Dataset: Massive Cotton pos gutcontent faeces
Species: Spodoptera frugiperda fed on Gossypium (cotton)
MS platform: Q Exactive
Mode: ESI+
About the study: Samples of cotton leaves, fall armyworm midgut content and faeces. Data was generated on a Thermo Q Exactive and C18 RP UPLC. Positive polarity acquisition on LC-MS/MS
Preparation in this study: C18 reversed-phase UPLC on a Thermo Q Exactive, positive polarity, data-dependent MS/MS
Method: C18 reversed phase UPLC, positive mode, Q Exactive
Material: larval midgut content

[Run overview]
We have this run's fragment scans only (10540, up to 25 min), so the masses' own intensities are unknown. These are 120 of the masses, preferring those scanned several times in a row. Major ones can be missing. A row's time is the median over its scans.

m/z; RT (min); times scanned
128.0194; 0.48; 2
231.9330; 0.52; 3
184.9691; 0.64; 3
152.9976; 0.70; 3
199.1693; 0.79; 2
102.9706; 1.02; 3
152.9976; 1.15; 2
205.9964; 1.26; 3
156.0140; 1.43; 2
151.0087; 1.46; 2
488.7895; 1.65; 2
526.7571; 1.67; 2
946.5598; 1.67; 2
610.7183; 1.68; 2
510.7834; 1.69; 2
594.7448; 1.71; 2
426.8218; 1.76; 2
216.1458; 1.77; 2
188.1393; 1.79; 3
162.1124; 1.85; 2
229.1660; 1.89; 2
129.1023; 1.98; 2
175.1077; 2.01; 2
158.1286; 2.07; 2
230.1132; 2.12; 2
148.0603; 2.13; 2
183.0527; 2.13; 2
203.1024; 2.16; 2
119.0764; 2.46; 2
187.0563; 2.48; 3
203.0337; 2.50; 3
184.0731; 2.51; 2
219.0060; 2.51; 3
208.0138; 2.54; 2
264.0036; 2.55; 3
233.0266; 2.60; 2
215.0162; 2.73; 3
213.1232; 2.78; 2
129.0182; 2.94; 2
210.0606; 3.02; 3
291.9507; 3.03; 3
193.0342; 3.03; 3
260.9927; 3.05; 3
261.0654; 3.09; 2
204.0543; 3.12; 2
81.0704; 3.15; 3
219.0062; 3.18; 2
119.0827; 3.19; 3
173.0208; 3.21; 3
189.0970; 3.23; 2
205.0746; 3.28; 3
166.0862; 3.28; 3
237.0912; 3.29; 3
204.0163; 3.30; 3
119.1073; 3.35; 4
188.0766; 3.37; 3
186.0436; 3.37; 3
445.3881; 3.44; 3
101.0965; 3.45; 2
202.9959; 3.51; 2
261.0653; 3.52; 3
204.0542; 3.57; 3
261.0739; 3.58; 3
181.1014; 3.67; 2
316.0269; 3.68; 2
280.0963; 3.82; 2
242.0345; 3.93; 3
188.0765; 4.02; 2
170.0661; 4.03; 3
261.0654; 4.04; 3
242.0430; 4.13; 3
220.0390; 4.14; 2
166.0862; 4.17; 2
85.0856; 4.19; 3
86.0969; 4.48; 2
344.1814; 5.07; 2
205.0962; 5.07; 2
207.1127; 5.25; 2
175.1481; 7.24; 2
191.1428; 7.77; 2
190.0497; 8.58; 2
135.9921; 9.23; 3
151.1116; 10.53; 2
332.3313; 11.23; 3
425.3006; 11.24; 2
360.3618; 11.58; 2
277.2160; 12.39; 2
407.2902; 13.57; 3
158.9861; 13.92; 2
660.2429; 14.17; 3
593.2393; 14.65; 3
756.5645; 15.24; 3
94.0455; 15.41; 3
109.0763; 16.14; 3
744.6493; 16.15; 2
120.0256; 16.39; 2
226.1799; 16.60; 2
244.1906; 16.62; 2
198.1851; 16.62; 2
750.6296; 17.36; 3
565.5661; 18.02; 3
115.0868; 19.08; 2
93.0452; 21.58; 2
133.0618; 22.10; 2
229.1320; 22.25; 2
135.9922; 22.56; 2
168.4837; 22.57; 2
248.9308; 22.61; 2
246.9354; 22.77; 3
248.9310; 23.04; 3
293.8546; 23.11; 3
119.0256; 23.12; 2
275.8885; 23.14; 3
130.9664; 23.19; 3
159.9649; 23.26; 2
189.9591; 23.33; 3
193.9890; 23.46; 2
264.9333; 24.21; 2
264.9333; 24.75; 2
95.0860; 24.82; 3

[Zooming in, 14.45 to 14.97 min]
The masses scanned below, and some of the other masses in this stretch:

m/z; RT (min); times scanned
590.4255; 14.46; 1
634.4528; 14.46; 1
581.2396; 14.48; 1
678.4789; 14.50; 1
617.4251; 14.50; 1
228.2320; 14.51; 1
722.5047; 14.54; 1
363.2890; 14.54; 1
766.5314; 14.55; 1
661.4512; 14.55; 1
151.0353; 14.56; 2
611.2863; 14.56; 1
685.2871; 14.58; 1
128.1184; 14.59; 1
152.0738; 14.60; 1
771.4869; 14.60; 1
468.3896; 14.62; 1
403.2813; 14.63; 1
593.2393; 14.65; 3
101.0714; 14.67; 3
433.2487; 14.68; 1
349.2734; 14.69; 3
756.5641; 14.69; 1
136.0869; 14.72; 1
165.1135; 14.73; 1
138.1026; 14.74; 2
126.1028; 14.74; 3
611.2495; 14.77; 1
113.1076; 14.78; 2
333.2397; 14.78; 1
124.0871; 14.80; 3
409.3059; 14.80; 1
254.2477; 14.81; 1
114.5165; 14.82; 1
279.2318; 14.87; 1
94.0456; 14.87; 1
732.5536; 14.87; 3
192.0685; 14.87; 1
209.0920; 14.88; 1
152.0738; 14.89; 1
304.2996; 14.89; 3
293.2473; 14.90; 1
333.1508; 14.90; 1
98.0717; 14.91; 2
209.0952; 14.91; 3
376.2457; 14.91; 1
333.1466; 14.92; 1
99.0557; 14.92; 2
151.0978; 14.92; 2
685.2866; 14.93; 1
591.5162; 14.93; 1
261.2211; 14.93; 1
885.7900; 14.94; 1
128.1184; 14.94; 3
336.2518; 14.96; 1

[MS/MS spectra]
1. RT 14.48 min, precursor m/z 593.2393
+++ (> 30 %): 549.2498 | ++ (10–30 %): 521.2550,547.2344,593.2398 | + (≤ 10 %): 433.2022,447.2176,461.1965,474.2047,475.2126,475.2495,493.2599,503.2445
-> Neutral losses: CH2O2 to 547.2344. Candidate ion formulas, none certain: C33H37O10+, score 0.41; C34H33N4O6+, score 0.17. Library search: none.

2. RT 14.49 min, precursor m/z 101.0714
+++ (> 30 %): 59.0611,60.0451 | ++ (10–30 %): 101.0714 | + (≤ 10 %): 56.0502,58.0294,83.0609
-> Ion formula C4H9N2O+; adduct and structure open.
Annotated peaks: 58.0294 C2H4NO+ (loss of C2H5N); 59.0611 C2H7N2+ (loss of C2H2O); 60.0451 C2H6NO+ (loss of C2H3N); 83.0609 C4H7N2+ (loss of H2O); 101.0714 C4H9N2O+ precursor

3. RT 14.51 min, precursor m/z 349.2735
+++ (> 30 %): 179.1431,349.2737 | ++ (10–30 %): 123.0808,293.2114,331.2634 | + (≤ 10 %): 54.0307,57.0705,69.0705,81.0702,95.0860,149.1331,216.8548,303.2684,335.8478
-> Ion formula C22H37O3+; adduct and structure open.
Annotated peaks: 57.0705 C4H9+; 69.0705 C5H9+; 81.0702 C6H9+; 95.0860 C7H11+; 123.0808 C8H11O+; 149.1331 C11H17+; 179.1431 C12H19O+; 293.2114 C18H29O3+ (loss of C4H8); 303.2684 C21H35O+ (loss of CH2O2); 331.2634 C22H35O2+ (loss of H2O); 349.2737 C22H37O3+ precursor

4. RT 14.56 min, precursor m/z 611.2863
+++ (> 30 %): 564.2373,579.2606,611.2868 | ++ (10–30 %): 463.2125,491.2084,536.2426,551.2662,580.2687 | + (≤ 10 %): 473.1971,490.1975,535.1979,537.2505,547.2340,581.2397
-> C35H39N4O6+; most likely C35H38N4O6 as [M+H]+. No structure assigned.
Annotated peaks: 463.2125 C28H31O6+; 473.1971 C29H29O6+; 490.1975 C27H28N3O6+; 491.2084 C30H27N4O3+; 536.2426 C32H32N4O4+•; 537.2505 C32H33N4O4+ (loss of C3H6O2); 547.2340 C33H31N4O4+; 551.2662 C33H35N4O4+ (loss of C2H4O2); 564.2373 C33H32N4O5+•; 579.2606 C34H35N4O5+ (loss of CH4O); 580.2687 C34H36N4O5+•; 581.2397 C33H33N4O6+ (loss of C2H6); 611.2868 C35H39N4O6+ precursor
Ranked candidates for C35H38N4O6 [M+H]+: 0.06 CCC1c2cc3[nH]c4c(c3C)C(=O)C(C(=O)OC)c4c3nc(cc4[nH]c(cc(n2)C1C)c(C(C)=O)c4C)C(C)C3CCC(=O)O; 0.05 C=Cc1c2[nH]c(c1C)C=C1NC(C3=c4[nH]c(c(C)c4C(=O)C3C(=O)OC)=Cc3[nH]c(c(=CO)c3CC)=C2)C(CCC(=O)O)C1C; 0.89 not listed

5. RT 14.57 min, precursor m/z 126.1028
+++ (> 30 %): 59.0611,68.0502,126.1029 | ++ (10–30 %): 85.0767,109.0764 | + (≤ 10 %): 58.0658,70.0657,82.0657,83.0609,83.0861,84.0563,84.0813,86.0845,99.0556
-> Ion formula C6H12N3+; adduct and structure open.
Annotated peaks: 58.0658 C3H8N+ (loss of C3H4N2); 59.0611 C2H7N2+ (loss of C4H5N); 68.0502 C4H6N+ (loss of C2H6N2); 70.0657 C4H8N+ (loss of C2H4N2); 82.0657 C5H8N+ (loss of CH4N2); 83.0609 C4H7N2+ (loss of C2H5N); 84.0563 C3H6N3+ (loss of C3H6); 84.0813 C5H10N+ (loss of CH2N2); 85.0767 C4H9N2+ (loss of C2H3N); 109.0764 C6H9N2+ (loss of NH3); 126.1029 C6H12N3+ precursor

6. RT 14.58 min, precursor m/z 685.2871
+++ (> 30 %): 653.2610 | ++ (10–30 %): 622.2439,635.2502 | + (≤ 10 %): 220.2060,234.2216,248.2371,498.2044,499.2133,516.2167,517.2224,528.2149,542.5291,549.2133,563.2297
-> Tentative composition C37H41N4O9+.
Annotated peaks: 220.2060 C15H26N+; 234.2216 C16H28N+; 498.2044 C29H28N3O5+; 499.2133 C31H31O6+; 528.2149 C30H30N3O6+; 635.2502 C36H35N4O7+; 653.2610 C36H37N4O8+ (loss of CH4O)

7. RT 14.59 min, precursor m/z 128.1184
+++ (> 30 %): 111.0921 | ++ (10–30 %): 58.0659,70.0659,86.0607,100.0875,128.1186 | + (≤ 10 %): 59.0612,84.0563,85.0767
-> Ion formula C6H14N3+; adduct and structure open.
Annotated peaks: 58.0659 C3H8N+ (loss of C3H6N2); 70.0659 C4H8N+ (loss of C2H6N2); 84.0563 C3H6N3+ (loss of C3H8); 85.0767 C4H9N2+ (loss of C2H5N); 100.0875 C4H10N3+ (loss of C2H4); 111.0921 C6H11N2+ (loss of NH3); 128.1186 C6H14N3+ precursor
Ranked candidates for C6H13N3 [M+H]+: 0.10 3-(3-aminopropylamino)propanenitrile, N#CCCNCCCN; 0.06 (2-methyl-1,4,5,6-tetrahydropyrimidin-6-yl)methanamine, CC1=NCCC(CN)N1; 0.84 not listed

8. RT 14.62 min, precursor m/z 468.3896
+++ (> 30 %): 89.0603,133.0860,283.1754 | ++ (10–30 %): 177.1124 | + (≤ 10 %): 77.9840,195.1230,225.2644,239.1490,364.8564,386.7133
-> C24H54NO7+; most likely C24H50O7 as [M+NH4]+. No structure assigned. Class: Organooxygen compounds.
Annotated peaks: 195.1230 C8H19O5+; 239.1490 C10H23O6+; 283.1754 C12H27O7+
Ranked candidates for C24H50O7 [M+NH4]+: 0.38 Hexaethylene glycol monododecyl ether, CCCCCCCCCCCCOCCOCCOCCOCCOCCOCCO; 0.05 CCCCCCCCCCC(C)OCCOCCOCCOCCOCCOCCO (in silico); 0.57 not listed

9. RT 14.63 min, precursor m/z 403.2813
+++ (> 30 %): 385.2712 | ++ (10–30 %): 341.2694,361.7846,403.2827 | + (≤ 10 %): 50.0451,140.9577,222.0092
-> Neutral losses: H2O to 385.2712. Candidate ion formulas, none certain: C20H39N2O6+, score 0.46; C23H40NaO4+, score 0.26. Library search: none.

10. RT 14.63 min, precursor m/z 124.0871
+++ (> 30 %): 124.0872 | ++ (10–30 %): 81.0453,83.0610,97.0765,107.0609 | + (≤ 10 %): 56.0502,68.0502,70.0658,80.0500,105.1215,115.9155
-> Ion formula C6H10N3+; adduct and structure open.
Annotated peaks: 56.0502 C3H6N+ (loss of C3H4N2); 68.0502 C4H6N+ (loss of C2H4N2); 70.0658 C4H8N+ (loss of C2H2N2); 80.0500 C5H6N+ (loss of CH4N2); 81.0453 C4H5N2+ (loss of C2H5N); 83.0610 C4H7N2+ (loss of C2H3N); 97.0765 C5H9N2+ (loss of HCN); 107.0609 C6H7N2+ (loss of NH3); 124.0872 C6H10N3+ precursor

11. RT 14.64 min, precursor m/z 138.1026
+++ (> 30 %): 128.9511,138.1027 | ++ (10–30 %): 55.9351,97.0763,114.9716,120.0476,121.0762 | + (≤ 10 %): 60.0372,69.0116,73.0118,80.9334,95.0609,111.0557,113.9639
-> Ion formula C7H12N3+; adduct and structure open.

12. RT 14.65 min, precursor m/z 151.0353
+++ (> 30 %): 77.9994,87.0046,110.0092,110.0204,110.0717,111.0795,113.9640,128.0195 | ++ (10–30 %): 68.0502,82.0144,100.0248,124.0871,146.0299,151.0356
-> No formula scored well. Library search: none.

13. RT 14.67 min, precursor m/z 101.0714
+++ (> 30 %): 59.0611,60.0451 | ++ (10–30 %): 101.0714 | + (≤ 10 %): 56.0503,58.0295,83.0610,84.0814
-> Ion formula C4H9N2O+; adduct and structure open.
Annotated peaks: 56.0503 C3H6N+ (loss of CH3NO); 59.0611 C2H7N2+ (loss of C2H2O); 60.0451 C2H6NO+ (loss of C2H3N); 83.0610 C4H7N2+ (loss of H2O); 101.0714 C4H9N2O+ precursor

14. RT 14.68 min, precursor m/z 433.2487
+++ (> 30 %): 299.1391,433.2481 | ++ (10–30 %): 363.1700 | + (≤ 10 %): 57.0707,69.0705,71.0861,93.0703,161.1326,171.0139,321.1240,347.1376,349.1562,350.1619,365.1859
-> Tentative composition C27H33N2O3+.
Annotated peaks: 57.0707 C4H9+; 69.0705 C5H9+; 71.0861 C5H11+; 93.0703 C7H9+; 161.1326 C12H17+; 299.1391 C17H19N2O3+; 321.1240 C19H17N2O3+; 349.1562 C21H21N2O3+ (loss of C6H12); 365.1859 C22H25N2O3+ (loss of C5H8); 433.2481 C27H33N2O3+ precursor

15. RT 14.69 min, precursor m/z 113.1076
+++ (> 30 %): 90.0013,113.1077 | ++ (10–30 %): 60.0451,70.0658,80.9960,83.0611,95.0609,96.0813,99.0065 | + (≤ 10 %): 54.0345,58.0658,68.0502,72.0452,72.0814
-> C6H13N2+; most likely C6H12N2 as [M+H]+. No structure assigned.

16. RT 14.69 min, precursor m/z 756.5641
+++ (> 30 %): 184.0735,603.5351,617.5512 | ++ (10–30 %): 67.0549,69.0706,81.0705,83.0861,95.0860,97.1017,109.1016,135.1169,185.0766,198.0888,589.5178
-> Fragments with one fitting formula: 135.1169 C10H15+, 109.1016 C8H13+, 97.1017 C7H13+, 95.0860 C7H11+, 83.0861 C6H11+, 81.0705 C6H9+, 69.0706 C5H9+, 67.0549 C5H7+. No formula scored well. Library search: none.

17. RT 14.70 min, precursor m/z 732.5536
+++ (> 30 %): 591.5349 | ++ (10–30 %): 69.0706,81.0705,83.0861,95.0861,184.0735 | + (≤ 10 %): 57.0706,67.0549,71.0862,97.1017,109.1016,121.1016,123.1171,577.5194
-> Ion formula C40H79NO8P+; adduct and structure open. Class: Glycerophospholipids.
Annotated peaks: 57.0706 C4H9+; 67.0549 C5H7+; 69.0706 C5H9+; 71.0862 C5H11+; 81.0705 C6H9+; 83.0861 C6H11+; 95.0861 C7H11+; 97.1017 C7H13+; 109.1016 C8H13+; 121.1016 C9H13+; 123.1171 C9H15+; 184.0735 C5H15NO4P+; 577.5194 C37H69O4+; 591.5349 C38H71O4+

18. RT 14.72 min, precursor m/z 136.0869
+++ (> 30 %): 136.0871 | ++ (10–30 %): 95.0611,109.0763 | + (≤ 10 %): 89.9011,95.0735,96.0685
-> Ion formula C7H10N3+; adduct and structure open.
Annotated peaks: 95.0611 C5H7N2+ (loss of C2H3N); 109.0763 C6H9N2+ (loss of HCN); 136.0871 C7H10N3+ precursor

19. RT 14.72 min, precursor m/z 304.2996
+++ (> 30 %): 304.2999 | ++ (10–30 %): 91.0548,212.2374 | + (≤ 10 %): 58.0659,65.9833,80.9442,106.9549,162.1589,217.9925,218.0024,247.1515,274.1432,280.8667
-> [M]+ of C21H38N: Benzododecinium, CCCCCCCCCCCC[N+](C)(C)Cc1ccccc1, or an isomer much like it. Class: Benzene and substituted derivatives.
Annotated peaks: 58.0659 C3H8N+; 91.0548 C7H7+; 212.2374 C14H30N+ (loss of C7H8); 304.2999 C21H38N+ precursor

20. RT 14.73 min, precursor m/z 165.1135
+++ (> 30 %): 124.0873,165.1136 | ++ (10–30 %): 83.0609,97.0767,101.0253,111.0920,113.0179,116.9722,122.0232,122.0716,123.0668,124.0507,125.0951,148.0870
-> Ion formula C8H13N4+; adduct and structure open.
Annotated peaks: 83.0609 C4H7N2+ (loss of C4H6N2); 97.0767 C5H9N2+ (loss of C3H4N2); 111.0920 C6H11N2+ (loss of C2H2N2); 122.0716 C6H8N3+ (loss of C2H5N); 123.0668 C5H7N4+ (loss of C3H6); 124.0873 C6H10N3+ (loss of C2H3N); 148.0870 C8H10N3+ (loss of NH3); 165.1136 C8H13N4+ precursor

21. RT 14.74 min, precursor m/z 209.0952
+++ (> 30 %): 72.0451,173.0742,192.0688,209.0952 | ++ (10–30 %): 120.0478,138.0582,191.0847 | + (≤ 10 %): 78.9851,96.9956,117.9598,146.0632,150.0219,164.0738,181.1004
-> Tentative composition C7H17N2O3S+. This spectrum alone may not be enough to confirm it.
Annotated peaks: 72.0451 C3H6NO+; 78.9851 CH3O2S+; 96.9956 CH5O3S+; 120.0478 C4H10NOS+ (loss of C3H7NO2); 138.0582 C4H12NO2S+ (loss of C3H5NO); 146.0632 C6H12NOS+ (loss of CH5NO2); 150.0219 C4H8NO3S+ (loss of C3H9N); 164.0738 C6H14NO2S+ (loss of CH3NO); 173.0742 C7H13N2OS+ (loss of 2 H2O); 181.1004 C6H17N2O2S+ (loss of CO); 191.0847 C7H15N2O2S+ (loss of H2O); 192.0688 C7H14NO3S+ (loss of NH3); 209.0952 C7H17N2O3S+ precursor

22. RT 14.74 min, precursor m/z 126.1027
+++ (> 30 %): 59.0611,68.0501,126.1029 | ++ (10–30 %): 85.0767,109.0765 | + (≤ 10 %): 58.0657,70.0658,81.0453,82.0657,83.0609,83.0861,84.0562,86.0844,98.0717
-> Ion formula C6H12N3+; adduct and structure open.
Annotated peaks: 58.0657 C3H8N+ (loss of C3H4N2); 59.0611 C2H7N2+ (loss of C4H5N); 68.0501 C4H6N+ (loss of C2H6N2); 70.0658 C4H8N+ (loss of C2H4N2); 81.0453 C4H5N2+ (loss of C2H7N); 82.0657 C5H8N+ (loss of CH4N2); 83.0609 C4H7N2+ (loss of C2H5N); 84.0562 C3H6N3+ (loss of C3H6); 85.0767 C4H9N2+ (loss of C2H3N); 98.0717 C4H8N3+ (loss of C2H4); 109.0765 C6H9N2+ (loss of NH3); 126.1029 C6H12N3+ precursor

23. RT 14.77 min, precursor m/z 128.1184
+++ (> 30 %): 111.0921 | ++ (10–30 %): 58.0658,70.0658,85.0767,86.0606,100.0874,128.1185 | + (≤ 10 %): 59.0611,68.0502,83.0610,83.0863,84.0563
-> Ion formula C6H14N3+; adduct and structure open.
Annotated peaks: 58.0658 C3H8N+ (loss of C3H6N2); 70.0658 C4H8N+ (loss of C2H6N2); 84.0563 C3H6N3+ (loss of C3H8); 85.0767 C4H9N2+ (loss of C2H5N); 100.0874 C4H10N3+ (loss of C2H4); 111.0921 C6H11N2+ (loss of NH3); 128.1185 C6H14N3+ precursor
Ranked candidates for C6H13N3 [M+H]+: 0.10 3-(3-aminopropylamino)propanenitrile, N#CCCNCCCN; 0.06 (2-methyl-1,4,5,6-tetrahydropyrimidin-6-yl)methanamine, CC1=NCCC(CN)N1; 0.84 not listed

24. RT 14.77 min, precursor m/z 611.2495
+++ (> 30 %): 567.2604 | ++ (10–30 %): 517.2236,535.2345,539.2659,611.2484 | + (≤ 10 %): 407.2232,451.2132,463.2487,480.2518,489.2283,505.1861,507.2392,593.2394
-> C34H35N4O7+; most likely C34H34N4O7 as [M+H]+. No structure assigned.
Annotated peaks: 535.2345 C32H31N4O4+ (loss of C2H4O3); 539.2659 C32H35N4O4+ (loss of C2O3); 567.2604 C33H35N4O5+ (loss of CO2); 593.2394 C34H33N4O6+ (loss of H2O); 611.2484 C34H35N4O7+ precursor

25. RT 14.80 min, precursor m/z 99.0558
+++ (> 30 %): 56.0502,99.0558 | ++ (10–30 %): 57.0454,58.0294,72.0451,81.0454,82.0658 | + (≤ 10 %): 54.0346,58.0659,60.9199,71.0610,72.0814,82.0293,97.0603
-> Ion formula C4H7N2O+; adduct and structure open.
Annotated peaks: 56.0502 C3H6N+ (loss of HNCO); 57.0454 C2H5N2+ (loss of C2H2O); 58.0294 C2H4NO+ (loss of C2H3N); 71.0610 C3H7N2+ (loss of CO); 72.0451 C3H6NO+ (loss of HCN); 81.0454 C4H5N2+ (loss of H2O); 82.0293 C4H4NO+ (loss of NH3); 99.0558 C4H7N2O+ precursor

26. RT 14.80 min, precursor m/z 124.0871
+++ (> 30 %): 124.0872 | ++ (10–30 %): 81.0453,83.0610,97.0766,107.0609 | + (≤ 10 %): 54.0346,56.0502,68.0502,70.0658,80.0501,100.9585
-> Ion formula C6H10N3+; adduct and structure open.
Annotated peaks: 54.0346 C3H4N+ (loss of C3H6N2); 56.0502 C3H6N+ (loss of C3H4N2); 68.0502 C4H6N+ (loss of C2H4N2); 70.0658 C4H8N+ (loss of C2H2N2); 80.0501 C5H6N+ (loss of CH4N2); 81.0453 C4H5N2+ (loss of C2H5N); 83.0610 C4H7N2+ (loss of C2H3N); 97.0766 C5H9N2+ (loss of HCN); 107.0609 C6H7N2+ (loss of NH3); 124.0872 C6H10N3+ precursor

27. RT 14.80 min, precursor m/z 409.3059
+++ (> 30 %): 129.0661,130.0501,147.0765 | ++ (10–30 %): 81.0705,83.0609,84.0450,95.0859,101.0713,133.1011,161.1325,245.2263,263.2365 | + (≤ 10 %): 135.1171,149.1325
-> Tentatively the lipid FA 18:2 amide of glutamine (C23H40N2O4, [M+H]+).
Annotated peaks: 81.0705 C6H9+; 83.0609 C4H7N2+; 84.0450 C4H6NO+; 95.0859 C7H11+; 101.0713 C4H9N2O+; 129.0661 C5H9N2O2+; 130.0501 C5H8NO3+; 133.1011 C10H13+; 135.1171 C10H15+; 147.0765 C5H11N2O3+; 149.1325 C11H17+; 161.1325 C12H17+; 245.2263 C18H29+

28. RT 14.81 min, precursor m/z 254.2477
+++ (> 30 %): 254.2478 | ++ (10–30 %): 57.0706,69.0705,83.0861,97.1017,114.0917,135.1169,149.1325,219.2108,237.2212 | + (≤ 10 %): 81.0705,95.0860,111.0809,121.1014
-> C16H32NO+; most likely C16H31NO as [M+H]+. No structure assigned. Class: Fatty Acyls.
Annotated peaks: 57.0706 C4H9+; 69.0705 C5H9+; 81.0705 C6H9+; 83.0861 C6H11+; 95.0860 C7H11+; 97.1017 C7H13+; 111.0809 C7H11O+; 114.0917 C6H12NO+; 121.1014 C9H13+; 135.1169 C10H15+; 219.2108 C16H27+ (loss of H2O + NH3); 237.2212 C16H29O+ (loss of NH3); 254.2478 C16H32NO+ precursor

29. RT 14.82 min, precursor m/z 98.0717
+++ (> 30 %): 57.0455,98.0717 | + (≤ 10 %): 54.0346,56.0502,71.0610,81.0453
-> Candidate ion formulas, none certain: C4H8N3+, score 0.86. Top candidate: [M+H]+ of C4H7N3. Assuming C4H8N3+: peaks explained: 81.0453 C4H5N2+, 71.0610 C3H7N2+, 57.0455 C2H5N2+, 56.0502 C3H6N+. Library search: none.

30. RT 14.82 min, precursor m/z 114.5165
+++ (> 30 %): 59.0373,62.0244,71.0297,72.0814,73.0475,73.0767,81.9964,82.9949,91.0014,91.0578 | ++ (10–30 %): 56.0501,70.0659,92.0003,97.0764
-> No formula scored well. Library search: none.

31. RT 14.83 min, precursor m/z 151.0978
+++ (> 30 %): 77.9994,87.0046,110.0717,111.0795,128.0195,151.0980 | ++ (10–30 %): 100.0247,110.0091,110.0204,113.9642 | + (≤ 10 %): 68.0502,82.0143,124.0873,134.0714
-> Ion formula C7H11N4+; adduct and structure open.

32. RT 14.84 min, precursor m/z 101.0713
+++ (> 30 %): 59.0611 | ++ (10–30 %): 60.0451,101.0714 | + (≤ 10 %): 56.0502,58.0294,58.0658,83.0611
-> Ion formula C4H9N2O+; adduct and structure open.
Annotated peaks: 56.0502 C3H6N+ (loss of CH3NO); 59.0611 C2H7N2+ (loss of C2H2O); 60.0451 C2H6NO+ (loss of C2H3N); 83.0611 C4H7N2+ (loss of H2O); 101.0714 C4H9N2O+ precursor

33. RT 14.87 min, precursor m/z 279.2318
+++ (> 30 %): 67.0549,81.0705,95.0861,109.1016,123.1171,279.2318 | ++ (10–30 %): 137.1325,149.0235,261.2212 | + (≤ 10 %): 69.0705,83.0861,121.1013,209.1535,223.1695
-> Ion formula C18H31O2+; adduct and structure open. Class: Fatty Acyls.
Annotated peaks: 67.0549 C5H7+; 69.0705 C5H9+; 81.0705 C6H9+; 83.0861 C6H11+; 95.0861 C7H11+; 109.1016 C8H13+; 121.1013 C9H13+; 123.1171 C9H15+; 137.1325 C10H17+; 209.1535 C13H21O2+ (loss of C5H10); 223.1695 C14H23O2+ (loss of C4H8); 261.2212 C18H29O+ (loss of H2O); 279.2318 C18H31O2+ precursor

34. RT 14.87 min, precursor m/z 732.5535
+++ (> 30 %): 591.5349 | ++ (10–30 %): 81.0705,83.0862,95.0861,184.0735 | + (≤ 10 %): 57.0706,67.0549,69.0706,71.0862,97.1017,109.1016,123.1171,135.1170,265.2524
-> Ion formula C40H79NO8P+; adduct and structure open.
Annotated peaks: 57.0706 C4H9+; 67.0549 C5H7+; 69.0706 C5H9+; 71.0862 C5H11+; 81.0705 C6H9+; 83.0862 C6H11+; 95.0861 C7H11+; 97.1017 C7H13+; 109.1016 C8H13+; 123.1171 C9H15+; 135.1170 C10H15+; 184.0735 C5H15NO4P+; 591.5349 C38H71O4+

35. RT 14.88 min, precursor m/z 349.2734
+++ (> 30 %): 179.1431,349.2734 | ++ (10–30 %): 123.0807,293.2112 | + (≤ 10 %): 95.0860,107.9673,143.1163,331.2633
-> Ion formula C22H37O3+; adduct and structure open.
Annotated peaks: 95.0860 C7H11+; 123.0807 C8H11O+; 179.1431 C12H19O+; 293.2112 C18H29O3+ (loss of C4H8); 331.2633 C22H35O2+ (loss of H2O); 349.2734 C22H37O3+ precursor

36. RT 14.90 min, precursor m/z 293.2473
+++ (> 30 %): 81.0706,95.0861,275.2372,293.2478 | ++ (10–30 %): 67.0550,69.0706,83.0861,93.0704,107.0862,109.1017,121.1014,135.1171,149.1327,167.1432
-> Ion formula C19H33O2+; adduct and structure open.
Annotated peaks: 67.0550 C5H7+; 69.0706 C5H9+; 81.0706 C6H9+; 83.0861 C6H11+; 93.0704 C7H9+; 95.0861 C7H11+; 107.0862 C8H11+; 109.1017 C8H13+; 121.1014 C9H13+; 135.1171 C10H15+; 149.1327 C11H17+; 167.1432 C11H19O+; 275.2372 C19H31O+ (loss of H2O); 293.2478 C19H33O2+ precursor

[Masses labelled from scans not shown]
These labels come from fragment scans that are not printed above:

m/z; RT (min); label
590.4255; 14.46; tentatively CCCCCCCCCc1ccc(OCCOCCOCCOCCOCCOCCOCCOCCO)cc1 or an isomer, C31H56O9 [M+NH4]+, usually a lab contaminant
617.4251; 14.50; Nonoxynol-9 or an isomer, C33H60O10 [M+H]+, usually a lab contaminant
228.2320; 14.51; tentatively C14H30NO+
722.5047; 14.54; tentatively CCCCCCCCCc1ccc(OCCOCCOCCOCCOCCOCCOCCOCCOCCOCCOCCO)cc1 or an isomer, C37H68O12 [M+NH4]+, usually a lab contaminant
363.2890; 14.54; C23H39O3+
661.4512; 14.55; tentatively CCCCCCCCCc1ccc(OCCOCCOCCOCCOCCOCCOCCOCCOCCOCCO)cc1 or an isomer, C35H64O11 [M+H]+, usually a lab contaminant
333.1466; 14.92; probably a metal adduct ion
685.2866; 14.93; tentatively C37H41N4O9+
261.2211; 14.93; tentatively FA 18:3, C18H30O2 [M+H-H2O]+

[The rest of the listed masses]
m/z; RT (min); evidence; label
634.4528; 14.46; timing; probably [M+NH4]+ of the molecule that gives 617.4251 (Nonoxynol-9 or an isomer), usually a lab contaminant
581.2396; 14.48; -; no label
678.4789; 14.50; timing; probably [M+NH4]+ of the molecule that gives 661.4512 (C35H64O11), usually a lab contaminant
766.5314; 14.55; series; probably an ethoxylated polymer, in a series 44.026 Da apart in neutral mass
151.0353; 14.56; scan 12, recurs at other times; no label (perhaps background, or a peak's tail)
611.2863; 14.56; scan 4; probably C35H38N4O6 [M+H]+
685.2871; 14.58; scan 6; tentatively C37H41N4O9+
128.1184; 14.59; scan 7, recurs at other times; C6H14N3+ (perhaps background, or a peak's tail)
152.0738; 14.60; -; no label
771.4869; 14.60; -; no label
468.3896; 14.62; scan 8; probably C24H50O7 [M+NH4]+
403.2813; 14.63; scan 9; no label
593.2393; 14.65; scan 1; no label
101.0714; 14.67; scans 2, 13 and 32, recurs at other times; C4H9N2O+ (perhaps background, or a peak's tail)
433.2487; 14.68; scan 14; tentatively C27H33N2O3+
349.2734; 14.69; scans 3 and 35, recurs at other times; C22H37O3+ (perhaps background, or a peak's tail)
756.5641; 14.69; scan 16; no label
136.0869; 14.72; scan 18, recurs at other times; C7H10N3+ (perhaps background, or a peak's tail)
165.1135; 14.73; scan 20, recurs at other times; C8H13N4+ (perhaps background, or a peak's tail)
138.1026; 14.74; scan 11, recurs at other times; probably C7H12N3+ (perhaps background, or a peak's tail)
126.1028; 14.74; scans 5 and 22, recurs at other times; C6H12N3+ (perhaps background, or a peak's tail)
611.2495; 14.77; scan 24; probably C34H34N4O7 [M+H]+
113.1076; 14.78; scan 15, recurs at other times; probably C6H12N2 [M+H]+ (perhaps background, or a peak's tail)
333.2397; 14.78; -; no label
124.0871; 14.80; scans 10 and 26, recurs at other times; C6H10N3+ (perhaps background, or a peak's tail)
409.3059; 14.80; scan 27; tentatively FA 18:2 amide of glutamine, C23H40N2O4 [M+H]+
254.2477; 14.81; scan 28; probably C16H31NO [M+H]+
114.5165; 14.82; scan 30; no label
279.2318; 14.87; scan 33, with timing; probably [M+H]+ of the molecule that gives 261.2211 (tentatively FA 18:3)
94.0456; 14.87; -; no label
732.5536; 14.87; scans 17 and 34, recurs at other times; C40H79NO8P+ (perhaps background, or a peak's tail)
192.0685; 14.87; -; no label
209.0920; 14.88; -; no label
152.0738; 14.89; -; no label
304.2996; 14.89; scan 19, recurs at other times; Benzododecinium or an isomer, C21H38N [M]+, usually a lab contaminant (perhaps background, or a peak's tail)
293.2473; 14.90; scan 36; C19H33O2+
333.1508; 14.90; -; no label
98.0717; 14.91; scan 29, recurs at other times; no label (perhaps background, or a peak's tail)
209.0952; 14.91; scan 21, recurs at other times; tentatively C7H17N2O3S+ (perhaps background, or a peak's tail)
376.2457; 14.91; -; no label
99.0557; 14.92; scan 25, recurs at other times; C4H7N2O+ (perhaps background, or a peak's tail)
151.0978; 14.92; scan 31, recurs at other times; probably C7H11N4+ (perhaps background, or a peak's tail)
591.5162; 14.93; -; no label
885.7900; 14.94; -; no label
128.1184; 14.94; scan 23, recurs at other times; C6H14N3+ (perhaps background, or a peak's tail)
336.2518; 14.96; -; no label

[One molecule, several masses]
- At 14.50 min, 2 masses probably come from one molecule, Nonoxynol-9 or an isomer (C33H60O10), usually a lab contaminant: 617.4251 [M+H]+ and 634.4528 [M+NH4]+.
- At 14.55 min, 2 masses probably come from one molecule, tentatively CCCCCCCCCc1ccc(OCCOCCOCCOCCOCCOCCOCCOCCOCCOCCO)cc1 or an isomer (C35H64O11), usually a lab contaminant: 661.4512 [M+H]+ and 678.4789 [M+NH4]+.
- At 14.93 min, 2 masses probably come from one molecule, tentatively FA 18:3 (C18H30O2): 261.2211 [M+H-H2O]+ and 279.2318 [M+H]+.